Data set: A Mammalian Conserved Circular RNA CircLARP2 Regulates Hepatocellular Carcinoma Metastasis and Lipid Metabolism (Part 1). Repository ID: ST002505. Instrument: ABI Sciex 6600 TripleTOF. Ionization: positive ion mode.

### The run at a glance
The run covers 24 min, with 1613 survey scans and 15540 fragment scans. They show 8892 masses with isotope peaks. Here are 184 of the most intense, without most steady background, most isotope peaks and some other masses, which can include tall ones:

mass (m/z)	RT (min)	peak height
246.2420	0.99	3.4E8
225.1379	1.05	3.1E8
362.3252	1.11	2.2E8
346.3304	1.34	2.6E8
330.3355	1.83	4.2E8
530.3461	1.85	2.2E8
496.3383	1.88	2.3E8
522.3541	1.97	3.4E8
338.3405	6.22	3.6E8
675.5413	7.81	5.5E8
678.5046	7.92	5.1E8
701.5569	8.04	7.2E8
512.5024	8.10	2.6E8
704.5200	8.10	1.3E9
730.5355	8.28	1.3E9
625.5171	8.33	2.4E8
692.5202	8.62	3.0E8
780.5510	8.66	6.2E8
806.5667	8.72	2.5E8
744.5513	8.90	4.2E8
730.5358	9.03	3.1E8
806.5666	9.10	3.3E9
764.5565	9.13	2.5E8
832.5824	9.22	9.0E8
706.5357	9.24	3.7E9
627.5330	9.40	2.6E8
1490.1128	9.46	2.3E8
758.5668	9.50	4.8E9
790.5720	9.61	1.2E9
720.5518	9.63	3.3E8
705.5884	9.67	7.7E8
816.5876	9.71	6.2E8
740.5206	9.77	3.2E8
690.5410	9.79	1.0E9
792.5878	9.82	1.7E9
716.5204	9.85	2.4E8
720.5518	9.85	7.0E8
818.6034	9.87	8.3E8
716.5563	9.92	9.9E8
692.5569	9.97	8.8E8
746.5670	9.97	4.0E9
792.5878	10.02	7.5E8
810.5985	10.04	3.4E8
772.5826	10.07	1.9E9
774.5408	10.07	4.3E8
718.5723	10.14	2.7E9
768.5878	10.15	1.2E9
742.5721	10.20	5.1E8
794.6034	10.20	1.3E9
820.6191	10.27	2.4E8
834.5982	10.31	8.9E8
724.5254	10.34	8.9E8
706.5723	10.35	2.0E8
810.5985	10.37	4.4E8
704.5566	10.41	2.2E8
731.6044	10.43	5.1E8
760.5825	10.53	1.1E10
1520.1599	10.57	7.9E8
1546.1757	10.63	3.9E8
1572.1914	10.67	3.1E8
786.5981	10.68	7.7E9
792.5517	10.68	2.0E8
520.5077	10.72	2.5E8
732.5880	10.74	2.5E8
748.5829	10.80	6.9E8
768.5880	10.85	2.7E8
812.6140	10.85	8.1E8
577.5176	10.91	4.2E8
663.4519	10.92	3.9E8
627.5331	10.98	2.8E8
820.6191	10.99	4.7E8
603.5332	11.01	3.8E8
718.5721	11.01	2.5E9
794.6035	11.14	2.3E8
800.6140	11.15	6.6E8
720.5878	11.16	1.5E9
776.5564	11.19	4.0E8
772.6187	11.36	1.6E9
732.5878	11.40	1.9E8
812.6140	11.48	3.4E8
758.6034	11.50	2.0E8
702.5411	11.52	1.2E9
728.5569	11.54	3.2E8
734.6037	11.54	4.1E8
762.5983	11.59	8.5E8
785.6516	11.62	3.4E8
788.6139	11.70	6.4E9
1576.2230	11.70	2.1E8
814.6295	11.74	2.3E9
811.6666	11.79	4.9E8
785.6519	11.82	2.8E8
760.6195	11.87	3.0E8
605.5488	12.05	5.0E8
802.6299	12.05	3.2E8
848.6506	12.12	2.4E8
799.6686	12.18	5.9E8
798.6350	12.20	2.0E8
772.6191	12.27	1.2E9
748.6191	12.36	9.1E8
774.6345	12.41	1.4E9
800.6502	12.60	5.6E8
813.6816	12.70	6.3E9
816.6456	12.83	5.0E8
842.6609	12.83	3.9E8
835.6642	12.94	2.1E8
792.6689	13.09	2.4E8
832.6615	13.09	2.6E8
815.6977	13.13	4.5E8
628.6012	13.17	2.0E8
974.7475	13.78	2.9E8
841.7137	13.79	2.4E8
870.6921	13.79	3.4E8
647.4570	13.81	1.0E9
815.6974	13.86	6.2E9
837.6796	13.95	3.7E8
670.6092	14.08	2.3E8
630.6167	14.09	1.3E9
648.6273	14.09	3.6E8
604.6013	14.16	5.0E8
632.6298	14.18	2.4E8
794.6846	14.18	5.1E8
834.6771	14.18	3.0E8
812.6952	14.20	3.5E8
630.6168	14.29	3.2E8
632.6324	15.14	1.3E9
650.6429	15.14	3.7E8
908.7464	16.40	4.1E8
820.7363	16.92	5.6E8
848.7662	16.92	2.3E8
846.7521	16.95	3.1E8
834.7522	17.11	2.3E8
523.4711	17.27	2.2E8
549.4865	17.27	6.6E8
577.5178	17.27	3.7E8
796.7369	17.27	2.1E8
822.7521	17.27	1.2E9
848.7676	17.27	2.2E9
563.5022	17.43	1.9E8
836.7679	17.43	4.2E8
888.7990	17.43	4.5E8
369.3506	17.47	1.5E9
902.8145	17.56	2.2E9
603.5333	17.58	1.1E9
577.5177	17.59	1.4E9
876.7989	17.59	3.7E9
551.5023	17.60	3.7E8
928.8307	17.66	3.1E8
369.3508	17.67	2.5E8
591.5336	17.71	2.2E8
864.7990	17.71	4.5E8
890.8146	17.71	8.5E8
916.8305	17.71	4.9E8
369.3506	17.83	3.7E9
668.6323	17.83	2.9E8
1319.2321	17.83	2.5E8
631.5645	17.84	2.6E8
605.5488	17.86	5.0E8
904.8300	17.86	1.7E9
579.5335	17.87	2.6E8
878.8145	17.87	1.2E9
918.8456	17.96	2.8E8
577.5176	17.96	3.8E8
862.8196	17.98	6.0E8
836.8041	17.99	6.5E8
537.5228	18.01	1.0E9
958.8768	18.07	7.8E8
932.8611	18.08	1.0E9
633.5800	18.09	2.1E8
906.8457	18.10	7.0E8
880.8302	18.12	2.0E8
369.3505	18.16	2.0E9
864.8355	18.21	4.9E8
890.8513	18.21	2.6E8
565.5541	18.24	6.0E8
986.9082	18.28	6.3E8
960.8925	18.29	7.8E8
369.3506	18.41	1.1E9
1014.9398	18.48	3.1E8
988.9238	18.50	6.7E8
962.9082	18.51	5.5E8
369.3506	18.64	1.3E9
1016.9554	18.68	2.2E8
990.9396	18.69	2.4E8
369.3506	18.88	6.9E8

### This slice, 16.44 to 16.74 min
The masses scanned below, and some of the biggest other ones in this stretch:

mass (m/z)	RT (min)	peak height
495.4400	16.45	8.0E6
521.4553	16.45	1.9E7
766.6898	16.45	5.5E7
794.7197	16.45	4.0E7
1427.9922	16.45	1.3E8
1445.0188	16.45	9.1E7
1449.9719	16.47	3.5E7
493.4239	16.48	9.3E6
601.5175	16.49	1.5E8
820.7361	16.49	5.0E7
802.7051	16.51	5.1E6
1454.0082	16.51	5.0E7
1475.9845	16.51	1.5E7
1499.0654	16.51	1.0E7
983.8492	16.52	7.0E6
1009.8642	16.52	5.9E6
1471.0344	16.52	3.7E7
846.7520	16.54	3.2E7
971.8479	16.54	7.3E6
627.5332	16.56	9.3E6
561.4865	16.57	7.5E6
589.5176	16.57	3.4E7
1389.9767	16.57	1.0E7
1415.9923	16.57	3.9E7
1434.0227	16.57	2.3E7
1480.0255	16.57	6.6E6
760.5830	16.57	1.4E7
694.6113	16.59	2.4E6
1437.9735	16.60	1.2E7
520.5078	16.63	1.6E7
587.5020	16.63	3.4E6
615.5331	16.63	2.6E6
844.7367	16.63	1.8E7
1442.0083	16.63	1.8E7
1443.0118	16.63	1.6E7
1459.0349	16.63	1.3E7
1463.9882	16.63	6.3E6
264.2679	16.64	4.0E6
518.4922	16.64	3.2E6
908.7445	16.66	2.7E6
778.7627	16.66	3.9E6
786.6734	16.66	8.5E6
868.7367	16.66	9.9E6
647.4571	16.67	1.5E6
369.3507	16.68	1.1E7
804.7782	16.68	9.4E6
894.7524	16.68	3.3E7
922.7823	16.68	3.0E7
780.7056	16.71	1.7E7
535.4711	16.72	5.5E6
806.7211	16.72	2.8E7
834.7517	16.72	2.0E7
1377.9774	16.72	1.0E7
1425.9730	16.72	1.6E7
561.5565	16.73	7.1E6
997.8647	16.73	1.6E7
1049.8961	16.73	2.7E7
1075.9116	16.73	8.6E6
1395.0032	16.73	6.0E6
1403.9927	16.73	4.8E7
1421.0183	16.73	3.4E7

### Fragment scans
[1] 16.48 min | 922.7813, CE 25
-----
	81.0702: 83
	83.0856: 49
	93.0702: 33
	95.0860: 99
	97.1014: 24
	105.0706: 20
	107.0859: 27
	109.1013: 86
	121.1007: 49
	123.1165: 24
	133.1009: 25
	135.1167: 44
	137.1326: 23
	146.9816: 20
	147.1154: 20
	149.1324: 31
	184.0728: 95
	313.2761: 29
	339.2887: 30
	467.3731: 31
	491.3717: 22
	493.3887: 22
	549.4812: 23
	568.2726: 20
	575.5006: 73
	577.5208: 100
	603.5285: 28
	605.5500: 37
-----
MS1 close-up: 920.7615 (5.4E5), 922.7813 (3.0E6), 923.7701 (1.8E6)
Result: Small ions: 149.1324 C11H17+, 137.1326 C10H17+, 135.1167 C10H15+, 133.1009 C10H13+, 123.1165 C9H15+, 121.1007 C9H13+, 109.1013 C8H13+, 107.0859 C8H11+, 97.1014 C7H13+, 95.0860 C7H11+, 93.0702 C7H9+, 83.0856 C6H11+, 81.0702 C6H9+. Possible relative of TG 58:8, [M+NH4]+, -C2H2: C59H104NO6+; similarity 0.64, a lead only.

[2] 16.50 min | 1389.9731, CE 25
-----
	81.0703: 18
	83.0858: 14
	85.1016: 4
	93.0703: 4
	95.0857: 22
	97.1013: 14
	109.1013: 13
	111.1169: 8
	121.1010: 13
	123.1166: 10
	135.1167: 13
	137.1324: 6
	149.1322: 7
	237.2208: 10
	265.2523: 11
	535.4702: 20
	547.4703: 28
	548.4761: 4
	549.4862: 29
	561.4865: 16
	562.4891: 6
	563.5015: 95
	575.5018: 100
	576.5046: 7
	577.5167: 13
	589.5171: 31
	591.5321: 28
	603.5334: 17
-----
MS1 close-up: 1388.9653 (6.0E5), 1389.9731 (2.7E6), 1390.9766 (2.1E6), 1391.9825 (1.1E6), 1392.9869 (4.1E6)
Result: Small ions: 149.1322 C11H17+, 137.1324 C10H17+, 135.1167 C10H15+, 123.1166 C9H15+, 121.1010 C9H13+, 111.1169 C8H15+, 109.1013 C8H13+, 97.1013 C7H13+, 95.0857 C7H11+, 83.0858 C6H11+, 81.0703 C6H9+.

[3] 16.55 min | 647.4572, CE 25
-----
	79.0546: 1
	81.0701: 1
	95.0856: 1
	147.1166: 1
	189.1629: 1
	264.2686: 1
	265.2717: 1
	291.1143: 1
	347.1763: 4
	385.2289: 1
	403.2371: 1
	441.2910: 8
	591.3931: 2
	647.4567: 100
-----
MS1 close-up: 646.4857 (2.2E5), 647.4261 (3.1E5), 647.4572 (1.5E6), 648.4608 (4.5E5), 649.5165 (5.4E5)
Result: C42H64O3P+; most likely C42H63O3P as [M+H]+. No structure assigned. Confidence 0.95. Class: Benzene and substituted derivatives.
Peaks: m/z 647.4567 C42H64O3P+ precursor; m/z 347.1763 C20H28O3P+; m/z 291.1143 C16H20O3P+; m/z 189.1629 C14H21+; m/z 147.1166 C11H15+; m/z 95.0856 C7H11+; m/z 81.0701 C6H9+; m/z 79.0546 C6H7+
Candidates for C42H63O3P [M+H]+, with the chance of each: Irgafos 168, CC(C)(C)c1ccc(OP(Oc2ccc(C(C)(C)C)cc2C(C)(C)C)Oc2ccc(C(C)(C)C)cc2C(C)(C)C)c(C(C)(C)C)c1 0.21; tris(3,5-ditert-butylphenyl) phosphite, CC(C)(C)c1cc(OP(Oc2cc(C(C)(C)C)cc(C(C)(C)C)c2)Oc2cc(C(C)(C)C)cc(C(C)(C)C)c2)cc(C(C)(C)C)c1 0.03; none of these 0.76

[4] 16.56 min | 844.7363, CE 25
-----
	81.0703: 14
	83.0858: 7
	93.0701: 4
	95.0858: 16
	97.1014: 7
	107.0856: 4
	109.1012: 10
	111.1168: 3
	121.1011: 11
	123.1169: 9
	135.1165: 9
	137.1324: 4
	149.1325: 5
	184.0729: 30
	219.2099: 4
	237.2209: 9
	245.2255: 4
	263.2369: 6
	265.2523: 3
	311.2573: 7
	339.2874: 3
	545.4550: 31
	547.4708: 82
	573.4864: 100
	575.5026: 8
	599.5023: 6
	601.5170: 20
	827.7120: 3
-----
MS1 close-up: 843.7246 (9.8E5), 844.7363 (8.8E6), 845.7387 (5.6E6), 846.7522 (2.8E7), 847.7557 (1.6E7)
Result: [M+NH4]+ of TG 50:4, C53H94O6 (rule-based lipid annotation).
Peaks: m/z 599.5023 C39H67O4+; m/z 575.5026 C37H67O4+; m/z 573.4864 C37H65O4+; m/z 547.4708 C35H63O4+; m/z 545.4550 C35H61O4+; m/z 311.2573 C19H35O3+; m/z 263.2369 C18H31O+; m/z 237.2209 C16H29O+; m/z 219.2099 C16H27+; m/z 149.1325 C11H17+; m/z 135.1165 C10H15+; m/z 123.1169 C9H15+; m/z 121.1011 C9H13+; m/z 109.1012 C8H13+; m/z 97.1014 C7H13+; m/z 95.0858 C7H11+; m/z 83.0858 C6H11+; m/z 81.0703 C6H9+

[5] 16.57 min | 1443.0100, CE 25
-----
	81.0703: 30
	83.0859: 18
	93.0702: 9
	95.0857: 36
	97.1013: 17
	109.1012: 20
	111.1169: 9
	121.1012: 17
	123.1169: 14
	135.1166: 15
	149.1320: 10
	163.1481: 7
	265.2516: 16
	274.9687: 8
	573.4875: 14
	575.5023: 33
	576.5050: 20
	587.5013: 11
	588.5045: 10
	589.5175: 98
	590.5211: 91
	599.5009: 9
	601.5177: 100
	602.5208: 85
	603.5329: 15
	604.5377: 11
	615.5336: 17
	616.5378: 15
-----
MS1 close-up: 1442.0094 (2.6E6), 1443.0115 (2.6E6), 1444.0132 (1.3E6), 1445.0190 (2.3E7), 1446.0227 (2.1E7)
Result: Small ions: 163.1481 C12H19+, 135.1166 C10H15+, 123.1169 C9H15+, 121.1012 C9H13+, 111.1169 C8H15+, 109.1012 C8H13+, 97.1013 C7H13+, 95.0857 C7H11+, 93.0702 C7H9+, 83.0859 C6H11+, 81.0703 C6H9+.

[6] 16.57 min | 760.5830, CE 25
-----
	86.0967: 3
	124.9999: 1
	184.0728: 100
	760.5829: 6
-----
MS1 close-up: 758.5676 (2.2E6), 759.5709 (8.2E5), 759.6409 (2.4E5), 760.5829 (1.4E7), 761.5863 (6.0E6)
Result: C42H83NO8P+; most likely C42H82NO8P as [M+H]+. No structure assigned. Confidence 0.94. Class: Glycerophospholipids.
Peaks: m/z 760.5829 C42H83NO8P+ precursor; m/z 184.0728 C5H15NO4P+

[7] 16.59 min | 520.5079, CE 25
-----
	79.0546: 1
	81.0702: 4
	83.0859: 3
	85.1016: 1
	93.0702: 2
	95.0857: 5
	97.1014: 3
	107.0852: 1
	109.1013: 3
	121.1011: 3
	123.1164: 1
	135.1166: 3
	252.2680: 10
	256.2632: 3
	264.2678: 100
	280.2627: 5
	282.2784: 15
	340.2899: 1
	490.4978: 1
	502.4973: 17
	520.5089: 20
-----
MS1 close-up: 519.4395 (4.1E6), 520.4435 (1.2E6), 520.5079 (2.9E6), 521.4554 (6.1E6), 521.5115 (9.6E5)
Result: Lipid: Cer 18:1;O2/16:0 (C34H67NO3, [M+H-H2O]+).
Peaks: m/z 520.5089 C34H66NO2+ precursor; m/z 502.4973 C34H64NO+ loss of H2O; m/z 282.2784 C18H36NO+; m/z 280.2627 C18H34NO+; m/z 264.2678 C18H34N+; m/z 252.2680 C17H34N+; m/z 95.0857 C7H11+

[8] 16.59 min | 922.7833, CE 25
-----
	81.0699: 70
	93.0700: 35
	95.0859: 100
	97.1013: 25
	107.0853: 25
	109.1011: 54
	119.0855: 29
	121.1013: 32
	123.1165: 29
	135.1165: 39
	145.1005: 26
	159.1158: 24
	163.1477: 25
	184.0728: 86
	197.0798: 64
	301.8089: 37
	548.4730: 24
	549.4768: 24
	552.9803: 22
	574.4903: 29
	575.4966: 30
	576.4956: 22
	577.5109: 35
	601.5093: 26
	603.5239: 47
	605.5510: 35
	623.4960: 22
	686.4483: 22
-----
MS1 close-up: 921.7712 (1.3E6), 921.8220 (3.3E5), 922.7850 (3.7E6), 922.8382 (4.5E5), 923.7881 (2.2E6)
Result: Small ions: 163.1477 C12H19+, 135.1165 C10H15+, 123.1165 C9H15+, 121.1013 C9H13+, 119.0855 C9H11+, 109.1011 C8H13+, 107.0853 C8H11+, 97.1013 C7H13+, 95.0859 C7H11+, 93.0700 C7H9+, 81.0699 C6H9+.

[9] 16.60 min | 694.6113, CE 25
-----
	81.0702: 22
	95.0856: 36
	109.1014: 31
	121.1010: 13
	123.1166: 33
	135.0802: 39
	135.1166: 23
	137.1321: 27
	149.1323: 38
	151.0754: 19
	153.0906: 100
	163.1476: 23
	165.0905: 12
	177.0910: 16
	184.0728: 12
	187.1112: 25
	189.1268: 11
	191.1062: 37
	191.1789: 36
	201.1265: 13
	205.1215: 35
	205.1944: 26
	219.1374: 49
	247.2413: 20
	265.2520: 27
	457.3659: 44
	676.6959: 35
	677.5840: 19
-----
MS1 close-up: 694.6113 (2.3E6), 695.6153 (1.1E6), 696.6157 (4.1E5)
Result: C46H80NO3+; most likely C46H76O3 as [M+NH4]+. No structure assigned. Confidence 0.93. Class: Prenol lipids.
Peaks: m/z 265.2520 C18H33O+; m/z 247.2413 C18H31+; m/z 219.1374 C14H19O2+; m/z 205.1944 C15H25+; m/z 205.1215 C13H17O2+; m/z 201.1265 C14H17O+; m/z 191.1789 C14H23+; m/z 191.1062 C12H15O2+; m/z 189.1268 C13H17O+; m/z 187.1112 C13H15O+; m/z 177.0910 C11H13O2+; m/z 165.0905 C10H13O2+; m/z 163.1476 C12H19+; m/z 153.0906 C9H13O2+; m/z 151.0754 C9H11O2+; m/z 149.1323 C11H17+; m/z 137.1321 C10H17+; m/z 135.1166 C10H15+; m/z 135.0802 C9H11O+; m/z 123.1166 C9H15+; m/z 121.1010 C9H13+; m/z 109.1014 C8H13+; m/z 95.0856 C7H11+; m/z 81.0702 C6H9+
Candidates for C46H76O3 [M+NH4]+, with the chance of each: CCCCCCCCCCCCCCCCCC(=O)Oc1cc2c(c(C)c1C)OC(C)(CCC=C(C)CCC=C(C)CCC=C(C)C)CC2 (in silico) 0.11; none of these 0.89

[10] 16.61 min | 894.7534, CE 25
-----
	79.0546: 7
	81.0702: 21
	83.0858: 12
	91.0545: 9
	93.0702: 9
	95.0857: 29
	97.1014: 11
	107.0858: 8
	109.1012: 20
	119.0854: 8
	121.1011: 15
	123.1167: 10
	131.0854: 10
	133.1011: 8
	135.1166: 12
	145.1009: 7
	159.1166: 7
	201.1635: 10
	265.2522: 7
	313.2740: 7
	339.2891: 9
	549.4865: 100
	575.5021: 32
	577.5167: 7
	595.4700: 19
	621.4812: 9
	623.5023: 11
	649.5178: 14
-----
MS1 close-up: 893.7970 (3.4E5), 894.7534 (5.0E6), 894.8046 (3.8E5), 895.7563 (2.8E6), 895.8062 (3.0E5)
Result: C57H100NO6+; most likely C57H96O6 as [M+NH4]+. No structure assigned. Confidence 0.98. Class: Glycerolipids.
Peaks: m/z 649.5178 C43H69O4+; m/z 623.5023 C41H67O4+; m/z 575.5021 C37H67O4+; m/z 549.4865 C35H65O4+; m/z 339.2891 C21H39O3+; m/z 313.2740 C19H37O3+; m/z 265.2522 C18H33O+; m/z 201.1635 C15H21+; m/z 159.1166 C12H15+; m/z 145.1009 C11H13+; m/z 135.1166 C10H15+; m/z 133.1011 C10H13+; m/z 131.0854 C10H11+; m/z 123.1167 C9H15+; m/z 121.1011 C9H13+; m/z 119.0854 C9H11+; m/z 109.1012 C8H13+; m/z 107.0858 C8H11+; m/z 97.1014 C7H13+; m/z 95.0857 C7H11+; m/z 93.0702 C7H9+; m/z 91.0545 C7H7+; m/z 83.0858 C6H11+; m/z 81.0702 C6H9+; m/z 79.0546 C6H7+

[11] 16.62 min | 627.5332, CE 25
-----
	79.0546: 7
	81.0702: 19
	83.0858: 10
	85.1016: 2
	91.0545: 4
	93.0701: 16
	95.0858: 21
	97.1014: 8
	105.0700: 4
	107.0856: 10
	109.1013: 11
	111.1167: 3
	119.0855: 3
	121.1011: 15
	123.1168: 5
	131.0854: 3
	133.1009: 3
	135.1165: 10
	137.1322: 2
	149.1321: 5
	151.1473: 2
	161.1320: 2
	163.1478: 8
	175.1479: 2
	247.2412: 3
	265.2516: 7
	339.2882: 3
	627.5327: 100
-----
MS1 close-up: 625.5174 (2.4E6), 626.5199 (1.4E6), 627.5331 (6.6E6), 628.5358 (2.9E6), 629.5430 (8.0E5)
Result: The ion is C41H71O4+. Confidence 0.99. Class: Glycerolipids.
Peaks: m/z 627.5327 C41H71O4+ precursor; m/z 247.2412 C18H31+; m/z 175.1479 C13H19+; m/z 163.1478 C12H19+; m/z 161.1320 C12H17+; m/z 151.1473 C11H19+; m/z 149.1321 C11H17+; m/z 137.1322 C10H17+; m/z 135.1165 C10H15+; m/z 133.1009 C10H13+; m/z 131.0854 C10H11+; m/z 123.1168 C9H15+; m/z 121.1011 C9H13+; m/z 119.0855 C9H11+; m/z 111.1167 C8H15+; m/z 109.1013 C8H13+; m/z 107.0856 C8H11+; m/z 105.0700 C8H9+; m/z 97.1014 C7H13+; m/z 95.0858 C7H11+; m/z 93.0701 C7H9+; m/z 91.0545 C7H7+; m/z 85.1016 C6H13+; m/z 83.0858 C6H11+; m/z 81.0702 C6H9+; m/z 79.0546 C6H7+

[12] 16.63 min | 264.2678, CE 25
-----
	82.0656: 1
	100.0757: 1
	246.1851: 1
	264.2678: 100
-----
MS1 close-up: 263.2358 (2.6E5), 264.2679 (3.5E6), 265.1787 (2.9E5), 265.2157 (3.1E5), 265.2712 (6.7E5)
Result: The ion is C18H34N+. Possibly formed in the source. Confidence 0.95.
Peaks: m/z 264.2678 C18H34N+ precursor; m/z 82.0656 C5H8N+ loss of C13H26

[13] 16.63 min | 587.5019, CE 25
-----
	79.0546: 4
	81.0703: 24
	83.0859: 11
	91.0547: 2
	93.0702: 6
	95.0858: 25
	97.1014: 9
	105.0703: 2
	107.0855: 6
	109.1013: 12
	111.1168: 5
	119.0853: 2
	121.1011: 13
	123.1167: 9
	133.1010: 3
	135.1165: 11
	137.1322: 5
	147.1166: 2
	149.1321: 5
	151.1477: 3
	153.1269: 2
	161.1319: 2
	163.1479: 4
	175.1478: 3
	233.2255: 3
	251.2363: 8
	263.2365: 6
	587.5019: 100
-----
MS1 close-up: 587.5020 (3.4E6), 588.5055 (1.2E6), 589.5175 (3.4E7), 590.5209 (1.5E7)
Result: The ion is C38H67O4+. Confidence 0.99. Class: Glycerolipids.
Peaks: m/z 587.5019 C38H67O4+ precursor; m/z 263.2365 C18H31O+; m/z 251.2363 C17H31O+; m/z 233.2255 C17H29+; m/z 175.1478 C13H19+; m/z 163.1479 C12H19+; m/z 161.1319 C12H17+; m/z 153.1269 C10H17O+; m/z 151.1477 C11H19+; m/z 149.1321 C11H17+; m/z 147.1166 C11H15+; m/z 137.1322 C10H17+; m/z 135.1165 C10H15+; m/z 133.1010 C10H13+; m/z 123.1167 C9H15+; m/z 121.1011 C9H13+; m/z 119.0853 C9H11+; m/z 111.1168 C8H15+; m/z 109.1013 C8H13+; m/z 107.0855 C8H11+; m/z 105.0703 C8H9+; m/z 97.1014 C7H13+; m/z 95.0858 C7H11+; m/z 93.0702 C7H9+; m/z 91.0547 C7H7+; m/z 83.0859 C6H11+; m/z 81.0703 C6H9+; m/z 79.0546 C6H7+

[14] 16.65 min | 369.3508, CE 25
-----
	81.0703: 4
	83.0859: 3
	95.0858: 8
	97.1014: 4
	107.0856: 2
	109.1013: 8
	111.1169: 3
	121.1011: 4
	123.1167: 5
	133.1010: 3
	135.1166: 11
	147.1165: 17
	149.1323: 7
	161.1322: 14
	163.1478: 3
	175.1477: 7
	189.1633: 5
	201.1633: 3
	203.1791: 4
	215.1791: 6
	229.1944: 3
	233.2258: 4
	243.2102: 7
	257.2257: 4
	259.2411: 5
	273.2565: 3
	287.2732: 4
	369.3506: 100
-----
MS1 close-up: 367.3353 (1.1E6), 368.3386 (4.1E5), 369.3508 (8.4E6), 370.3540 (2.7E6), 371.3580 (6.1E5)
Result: The ion is C27H45+. Confidence 1.00. Class: Steroids and steroid derivatives. Possibly formed in the source.
Peaks: m/z 369.3506 C27H45+ precursor; m/z 287.2732 C21H35+ loss of C6H10; m/z 259.2411 C19H31+ loss of C8H14; m/z 257.2257 C19H29+ loss of C8H16; m/z 243.2102 C18H27+ loss of C9H18; m/z 233.2258 C17H29+ loss of C10H16; m/z 229.1944 C17H25+ loss of C10H20; m/z 215.1791 C16H23+ loss of C11H22; m/z 203.1791 C15H23+ loss of C12H22; m/z 201.1633 C15H21+ loss of C12H24; m/z 189.1633 C14H21+ loss of C13H24; m/z 175.1477 C13H19+ loss of C14H26; m/z 163.1478 C12H19+; m/z 161.1322 C12H17+; m/z 149.1323 C11H17+; m/z 147.1165 C11H15+; m/z 135.1166 C10H15+; m/z 133.1010 C10H13+; m/z 123.1167 C9H15+; m/z 121.1011 C9H13+; m/z 111.1169 C8H15+; m/z 109.1013 C8H13+; m/z 107.0856 C8H11+; m/z 97.1014 C7H13+; m/z 95.0858 C7H11+; m/z 83.0859 C6H11+; m/z 81.0703 C6H9+

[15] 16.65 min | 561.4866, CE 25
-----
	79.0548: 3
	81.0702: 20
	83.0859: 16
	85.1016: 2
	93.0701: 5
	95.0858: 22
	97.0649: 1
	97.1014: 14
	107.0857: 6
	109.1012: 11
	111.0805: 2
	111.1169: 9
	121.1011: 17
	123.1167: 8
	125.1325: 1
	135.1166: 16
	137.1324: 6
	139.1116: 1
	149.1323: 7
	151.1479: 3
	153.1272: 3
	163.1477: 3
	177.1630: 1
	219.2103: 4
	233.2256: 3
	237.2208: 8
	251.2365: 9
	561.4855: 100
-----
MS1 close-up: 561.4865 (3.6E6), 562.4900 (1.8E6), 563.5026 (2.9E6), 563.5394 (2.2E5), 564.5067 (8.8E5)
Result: The ion is C36H65O4+. Confidence 1.00. Class: Glycerolipids.
Peaks: m/z 561.4855 C36H65O4+ precursor; m/z 251.2365 C17H31O+; m/z 237.2208 C16H29O+; m/z 233.2256 C17H29+; m/z 219.2103 C16H27+; m/z 177.1630 C13H21+; m/z 163.1477 C12H19+; m/z 153.1272 C10H17O+; m/z 151.1479 C11H19+; m/z 149.1323 C11H17+; m/z 139.1116 C9H15O+; m/z 137.1324 C10H17+; m/z 135.1166 C10H15+; m/z 125.1325 C9H17+; m/z 123.1167 C9H15+; m/z 121.1011 C9H13+; m/z 111.1169 C8H15+; m/z 111.0805 C7H11O+; m/z 109.1012 C8H13+; m/z 107.0857 C8H11+; m/z 97.1014 C7H13+; m/z 97.0649 C6H9O+; m/z 95.0858 C7H11+; m/z 93.0701 C7H9+; m/z 85.1016 C6H13+; m/z 83.0859 C6H11+; m/z 81.0702 C6H9+; m/z 79.0548 C6H7+

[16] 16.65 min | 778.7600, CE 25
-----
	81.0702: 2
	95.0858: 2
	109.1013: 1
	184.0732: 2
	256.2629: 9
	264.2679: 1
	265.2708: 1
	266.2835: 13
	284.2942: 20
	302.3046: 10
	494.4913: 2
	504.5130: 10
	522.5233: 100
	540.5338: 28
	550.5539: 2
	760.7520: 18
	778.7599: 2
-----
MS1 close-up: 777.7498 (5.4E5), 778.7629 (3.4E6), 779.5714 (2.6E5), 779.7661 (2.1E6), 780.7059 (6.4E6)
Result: C50H100NO4+; most likely C50H99NO4 as [M+H]+. No structure assigned. Confidence 0.83. Class: Fatty Acyls.
Peaks: m/z 778.7599 C50H100NO4+ precursor; m/z 760.7520 C50H98NO3+ loss of H2O; m/z 540.5338 C34H70NO3+; m/z 522.5233 C34H68NO2+; m/z 504.5130 C34H66NO+; m/z 302.3046 C18H40NO2+; m/z 284.2942 C18H38NO+; m/z 266.2835 C18H36N+; m/z 256.2629 C16H34NO+
Candidates for C50H99NO4 [M+H]+, with the chance of each: CCCCCCCCCCCCCCCC(=O)NC(COC(=O)CCCCCCCCCCCCCCC)C(O)CCCCCCCCCCCCCCC (in silico) 0.20; none of these 0.80

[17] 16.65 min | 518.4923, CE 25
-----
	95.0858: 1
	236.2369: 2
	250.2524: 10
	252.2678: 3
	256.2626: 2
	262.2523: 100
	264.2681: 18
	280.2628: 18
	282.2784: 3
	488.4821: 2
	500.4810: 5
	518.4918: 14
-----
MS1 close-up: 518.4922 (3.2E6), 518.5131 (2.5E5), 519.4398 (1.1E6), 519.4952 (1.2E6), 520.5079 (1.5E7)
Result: The ion is C34H64NO2+. Confidence 1.00. Class: Sphingolipids.
Peaks: m/z 518.4918 C34H64NO2+ precursor; m/z 280.2628 C18H34NO+; m/z 264.2681 C18H34N+; m/z 262.2523 C18H32N+; m/z 250.2524 C17H32N+

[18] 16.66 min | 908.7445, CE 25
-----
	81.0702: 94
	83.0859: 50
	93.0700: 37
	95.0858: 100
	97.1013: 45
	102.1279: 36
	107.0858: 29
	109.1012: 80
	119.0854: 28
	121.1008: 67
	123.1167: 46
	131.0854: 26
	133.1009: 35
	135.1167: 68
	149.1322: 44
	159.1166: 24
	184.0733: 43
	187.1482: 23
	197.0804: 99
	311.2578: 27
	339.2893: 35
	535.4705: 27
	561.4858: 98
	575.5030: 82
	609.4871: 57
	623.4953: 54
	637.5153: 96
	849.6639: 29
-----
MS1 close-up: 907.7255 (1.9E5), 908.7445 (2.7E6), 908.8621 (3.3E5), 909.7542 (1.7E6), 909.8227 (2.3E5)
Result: Small ions: 159.1166 C12H15+, 149.1322 C11H17+, 135.1167 C10H15+, 133.1009 C10H13+, 131.0854 C10H11+, 123.1167 C9H15+, 121.1008 C9H13+, 119.0854 C9H11+, 109.1012 C8H13+, 107.0858 C8H11+, 102.1279 C6H16N+, 97.1013 C7H13+, 95.0858 C7H11+, 93.0700 C7H9+, 83.0859 C6H11+, 81.0702 C6H9+.

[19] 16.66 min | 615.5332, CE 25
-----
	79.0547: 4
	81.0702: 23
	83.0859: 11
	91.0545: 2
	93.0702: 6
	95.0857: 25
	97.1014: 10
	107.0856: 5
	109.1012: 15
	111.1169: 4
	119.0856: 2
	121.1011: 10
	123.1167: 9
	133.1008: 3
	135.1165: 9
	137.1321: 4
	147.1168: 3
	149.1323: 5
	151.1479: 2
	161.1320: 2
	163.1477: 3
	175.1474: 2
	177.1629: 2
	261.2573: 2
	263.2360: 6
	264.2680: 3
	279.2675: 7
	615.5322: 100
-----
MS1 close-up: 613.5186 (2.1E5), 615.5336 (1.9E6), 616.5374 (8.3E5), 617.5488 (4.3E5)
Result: The ion is C40H71O4+. Confidence 0.92. Class: Glycerolipids.
Peaks: m/z 615.5322 C40H71O4+ precursor; m/z 279.2675 C19H35O+; m/z 261.2573 C19H33+; m/z 177.1629 C13H21+; m/z 175.1474 C13H19+; m/z 163.1477 C12H19+; m/z 161.1320 C12H17+; m/z 151.1479 C11H19+; m/z 149.1323 C11H17+; m/z 147.1168 C11H15+; m/z 137.1321 C10H17+; m/z 135.1165 C10H15+; m/z 133.1008 C10H13+; m/z 123.1167 C9H15+; m/z 121.1011 C9H13+; m/z 119.0856 C9H11+; m/z 111.1169 C8H15+; m/z 109.1012 C8H13+; m/z 107.0856 C8H11+; m/z 97.1014 C7H13+; m/z 95.0857 C7H11+; m/z 93.0702 C7H9+; m/z 91.0545 C7H7+; m/z 83.0859 C6H11+; m/z 81.0702 C6H9+; m/z 79.0547 C6H7+

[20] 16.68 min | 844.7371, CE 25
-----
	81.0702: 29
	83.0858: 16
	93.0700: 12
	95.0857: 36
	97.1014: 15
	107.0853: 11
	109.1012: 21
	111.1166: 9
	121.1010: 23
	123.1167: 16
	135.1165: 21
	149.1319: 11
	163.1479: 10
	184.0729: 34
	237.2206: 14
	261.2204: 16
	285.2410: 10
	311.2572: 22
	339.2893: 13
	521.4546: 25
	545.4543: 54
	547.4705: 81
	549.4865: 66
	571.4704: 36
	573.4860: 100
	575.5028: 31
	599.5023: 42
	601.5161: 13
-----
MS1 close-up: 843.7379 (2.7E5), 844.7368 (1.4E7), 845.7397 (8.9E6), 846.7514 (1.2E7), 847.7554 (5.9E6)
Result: Lipid: TG 50:4 (C53H94O6, [M+NH4]+).
Peaks: m/z 599.5023 C39H67O4+; m/z 575.5028 C37H67O4+; m/z 573.4860 C37H65O4+; m/z 571.4704 C37H63O4+; m/z 549.4865 C35H65O4+; m/z 547.4705 C35H63O4+; m/z 339.2893 C21H39O3+; m/z 311.2572 C19H35O3+; m/z 261.2204 C18H29O+; m/z 237.2206 C16H29O+; m/z 163.1479 C12H19+; m/z 149.1319 C11H17+; m/z 135.1165 C10H15+; m/z 123.1167 C9H15+; m/z 121.1010 C9H13+; m/z 111.1166 C8H15+; m/z 109.1012 C8H13+; m/z 107.0853 C8H11+; m/z 97.1014 C7H13+; m/z 95.0857 C7H11+; m/z 93.0700 C7H9+; m/z 83.0858 C6H11+; m/z 81.0702 C6H9+

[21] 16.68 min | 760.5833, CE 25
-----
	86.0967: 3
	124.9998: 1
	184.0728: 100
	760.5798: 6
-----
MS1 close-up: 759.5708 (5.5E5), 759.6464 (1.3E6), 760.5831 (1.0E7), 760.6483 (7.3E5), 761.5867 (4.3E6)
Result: C42H83NO8P+; most likely C42H82NO8P as [M+H]+. No structure assigned. Confidence 0.94. Class: Glycerophospholipids.
Peaks: m/z 760.5798 C42H83NO8P+ precursor; m/z 184.0728 C5H15NO4P+

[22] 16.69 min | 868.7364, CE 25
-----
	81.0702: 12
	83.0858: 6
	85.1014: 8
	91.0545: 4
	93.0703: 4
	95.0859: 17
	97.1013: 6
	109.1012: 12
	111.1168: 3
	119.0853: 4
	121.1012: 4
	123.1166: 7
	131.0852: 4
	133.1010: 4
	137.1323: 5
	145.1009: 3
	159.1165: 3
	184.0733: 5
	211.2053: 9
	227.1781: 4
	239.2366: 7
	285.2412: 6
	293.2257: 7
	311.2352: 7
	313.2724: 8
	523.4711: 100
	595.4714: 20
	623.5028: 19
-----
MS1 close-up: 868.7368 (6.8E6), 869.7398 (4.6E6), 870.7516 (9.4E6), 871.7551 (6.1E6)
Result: C55H98NO6+; most likely C55H94O6 as [M+NH4]+. No structure assigned. Confidence 0.99. Class: Glycerolipids.
Peaks: m/z 623.5028 C41H67O4+; m/z 595.4714 C39H63O4+; m/z 523.4711 C33H63O4+; m/z 293.2257 C22H29+; m/z 239.2366 C16H31O+; m/z 211.2053 C14H27O+; m/z 137.1323 C10H17+; m/z 133.1010 C10H13+; m/z 131.0852 C10H11+; m/z 123.1166 C9H15+; m/z 121.1012 C9H13+; m/z 119.0853 C9H11+; m/z 109.1012 C8H13+; m/z 97.1013 C7H13+; m/z 95.0859 C7H11+; m/z 93.0703 C7H9+; m/z 91.0545 C7H7+; m/z 85.1014 C6H13+; m/z 83.0858 C6H11+; m/z 81.0702 C6H9+

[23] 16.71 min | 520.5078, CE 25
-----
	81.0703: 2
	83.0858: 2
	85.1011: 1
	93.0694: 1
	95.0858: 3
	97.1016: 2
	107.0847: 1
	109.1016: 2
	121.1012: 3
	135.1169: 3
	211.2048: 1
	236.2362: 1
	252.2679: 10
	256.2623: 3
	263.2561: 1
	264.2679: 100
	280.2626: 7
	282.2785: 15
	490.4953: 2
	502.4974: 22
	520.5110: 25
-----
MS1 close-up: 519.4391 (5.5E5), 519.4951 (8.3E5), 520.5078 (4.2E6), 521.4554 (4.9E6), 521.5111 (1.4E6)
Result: Level 3: Cer 18:1;O2/16:0 | C34H67NO3 | [M+H-H2O]+.
Peaks: m/z 520.5110 C34H66NO2+ precursor; m/z 502.4974 C34H64NO+ loss of H2O; m/z 282.2785 C18H36NO+; m/z 280.2626 C18H34NO+; m/z 264.2679 C18H34N+; m/z 252.2679 C17H34N+

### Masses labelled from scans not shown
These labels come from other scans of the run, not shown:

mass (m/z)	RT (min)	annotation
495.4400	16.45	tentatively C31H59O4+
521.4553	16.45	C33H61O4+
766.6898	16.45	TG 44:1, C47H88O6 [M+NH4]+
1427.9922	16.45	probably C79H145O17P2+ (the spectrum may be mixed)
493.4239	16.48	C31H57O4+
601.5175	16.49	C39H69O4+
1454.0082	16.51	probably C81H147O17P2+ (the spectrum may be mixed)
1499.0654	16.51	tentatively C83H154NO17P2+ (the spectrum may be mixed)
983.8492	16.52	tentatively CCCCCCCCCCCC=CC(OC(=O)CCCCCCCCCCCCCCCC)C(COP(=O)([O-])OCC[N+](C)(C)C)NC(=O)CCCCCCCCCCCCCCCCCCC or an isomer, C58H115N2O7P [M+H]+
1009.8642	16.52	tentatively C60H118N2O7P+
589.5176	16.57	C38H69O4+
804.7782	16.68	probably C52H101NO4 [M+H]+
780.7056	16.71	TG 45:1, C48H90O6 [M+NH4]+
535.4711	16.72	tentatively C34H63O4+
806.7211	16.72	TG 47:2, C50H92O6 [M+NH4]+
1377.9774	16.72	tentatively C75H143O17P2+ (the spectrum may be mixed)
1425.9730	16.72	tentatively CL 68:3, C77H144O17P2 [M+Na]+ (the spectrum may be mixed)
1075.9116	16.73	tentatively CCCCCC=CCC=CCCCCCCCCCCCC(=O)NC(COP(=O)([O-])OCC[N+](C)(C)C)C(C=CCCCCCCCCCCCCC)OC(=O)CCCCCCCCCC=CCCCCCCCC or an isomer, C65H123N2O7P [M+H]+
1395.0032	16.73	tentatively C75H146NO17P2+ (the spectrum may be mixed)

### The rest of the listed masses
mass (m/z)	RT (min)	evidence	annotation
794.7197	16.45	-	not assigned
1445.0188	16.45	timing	probably [M+NH4]+ of the molecule that gives 1427.9922 (C79H144O17P2)
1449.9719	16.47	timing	probably [M+Na]+ of the molecule that gives 1427.9922 (C79H144O17P2)
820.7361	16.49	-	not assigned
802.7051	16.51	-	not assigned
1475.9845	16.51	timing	probably [M+Na]+ of the molecule that gives 1454.0082 (C81H146O17P2)
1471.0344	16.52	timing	probably [M+NH4]+ of the molecule that gives 1454.0082 (C81H146O17P2)
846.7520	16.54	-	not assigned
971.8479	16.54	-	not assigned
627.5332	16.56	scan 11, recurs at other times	C41H71O4+ (perhaps background, or a peak's tail)
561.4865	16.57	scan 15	C36H65O4+
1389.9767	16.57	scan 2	not assigned
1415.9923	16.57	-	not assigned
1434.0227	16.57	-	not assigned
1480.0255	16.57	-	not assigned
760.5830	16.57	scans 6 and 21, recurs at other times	probably C42H82NO8P [M+H]+ (perhaps background, or a peak's tail)
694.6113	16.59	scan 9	probably C46H76O3 [M+NH4]+
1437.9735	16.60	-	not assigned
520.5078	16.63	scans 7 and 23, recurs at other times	Cer 18:1;O2/16:0, C34H67NO3 [M+H-H2O]+ (perhaps background, or a peak's tail)
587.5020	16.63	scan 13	C38H67O4+
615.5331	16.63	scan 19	C40H71O4+
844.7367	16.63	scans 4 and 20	TG 50:4, C53H94O6 [M+NH4]+
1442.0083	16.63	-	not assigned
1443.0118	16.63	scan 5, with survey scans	probably an isotope peak of 1442.0083
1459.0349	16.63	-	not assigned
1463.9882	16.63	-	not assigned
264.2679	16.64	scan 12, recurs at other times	C18H34N+ (perhaps background, or a peak's tail)
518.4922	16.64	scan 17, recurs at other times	C34H64NO2+ (perhaps background, or a peak's tail)
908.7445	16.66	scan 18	not assigned
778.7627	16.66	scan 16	probably C50H99NO4 [M+H]+
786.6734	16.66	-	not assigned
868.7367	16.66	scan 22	probably C55H94O6 [M+NH4]+
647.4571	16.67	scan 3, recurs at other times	probably C42H63O3P [M+H]+ (perhaps background, or a peak's tail)
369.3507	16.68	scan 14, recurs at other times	C27H45+ (perhaps background, or a peak's tail)
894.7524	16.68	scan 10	probably C57H96O6 [M+NH4]+
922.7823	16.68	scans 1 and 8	not assigned
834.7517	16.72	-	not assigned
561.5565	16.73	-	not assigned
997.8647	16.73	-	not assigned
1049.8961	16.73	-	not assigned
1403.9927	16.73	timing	probably [M+H]+ of the molecule that gives 1425.9730 (tentatively CL 68:3)
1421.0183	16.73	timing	probably [M+NH4]+ of the molecule that gives 1425.9730 (tentatively CL 68:3)

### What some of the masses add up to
- At 16.45 min, 3 masses probably come from one molecule, C79H144O17P2: 1427.9922 [M+H]+, 1449.9719 [M+Na]+ and 1445.0188 [M+NH4]+.
- At 16.51 min, 3 masses probably come from one molecule, C81H146O17P2: 1454.0082 [M+H]+, 1475.9845 [M+Na]+ and 1471.0344 [M+NH4]+.
- At 16.72 min, 3 masses probably come from one molecule, tentatively CL 68:3 (C77H144O17P2): 1425.9730 [M+Na]+, 1403.9927 [M+H]+ and 1421.0183 [M+NH4]+.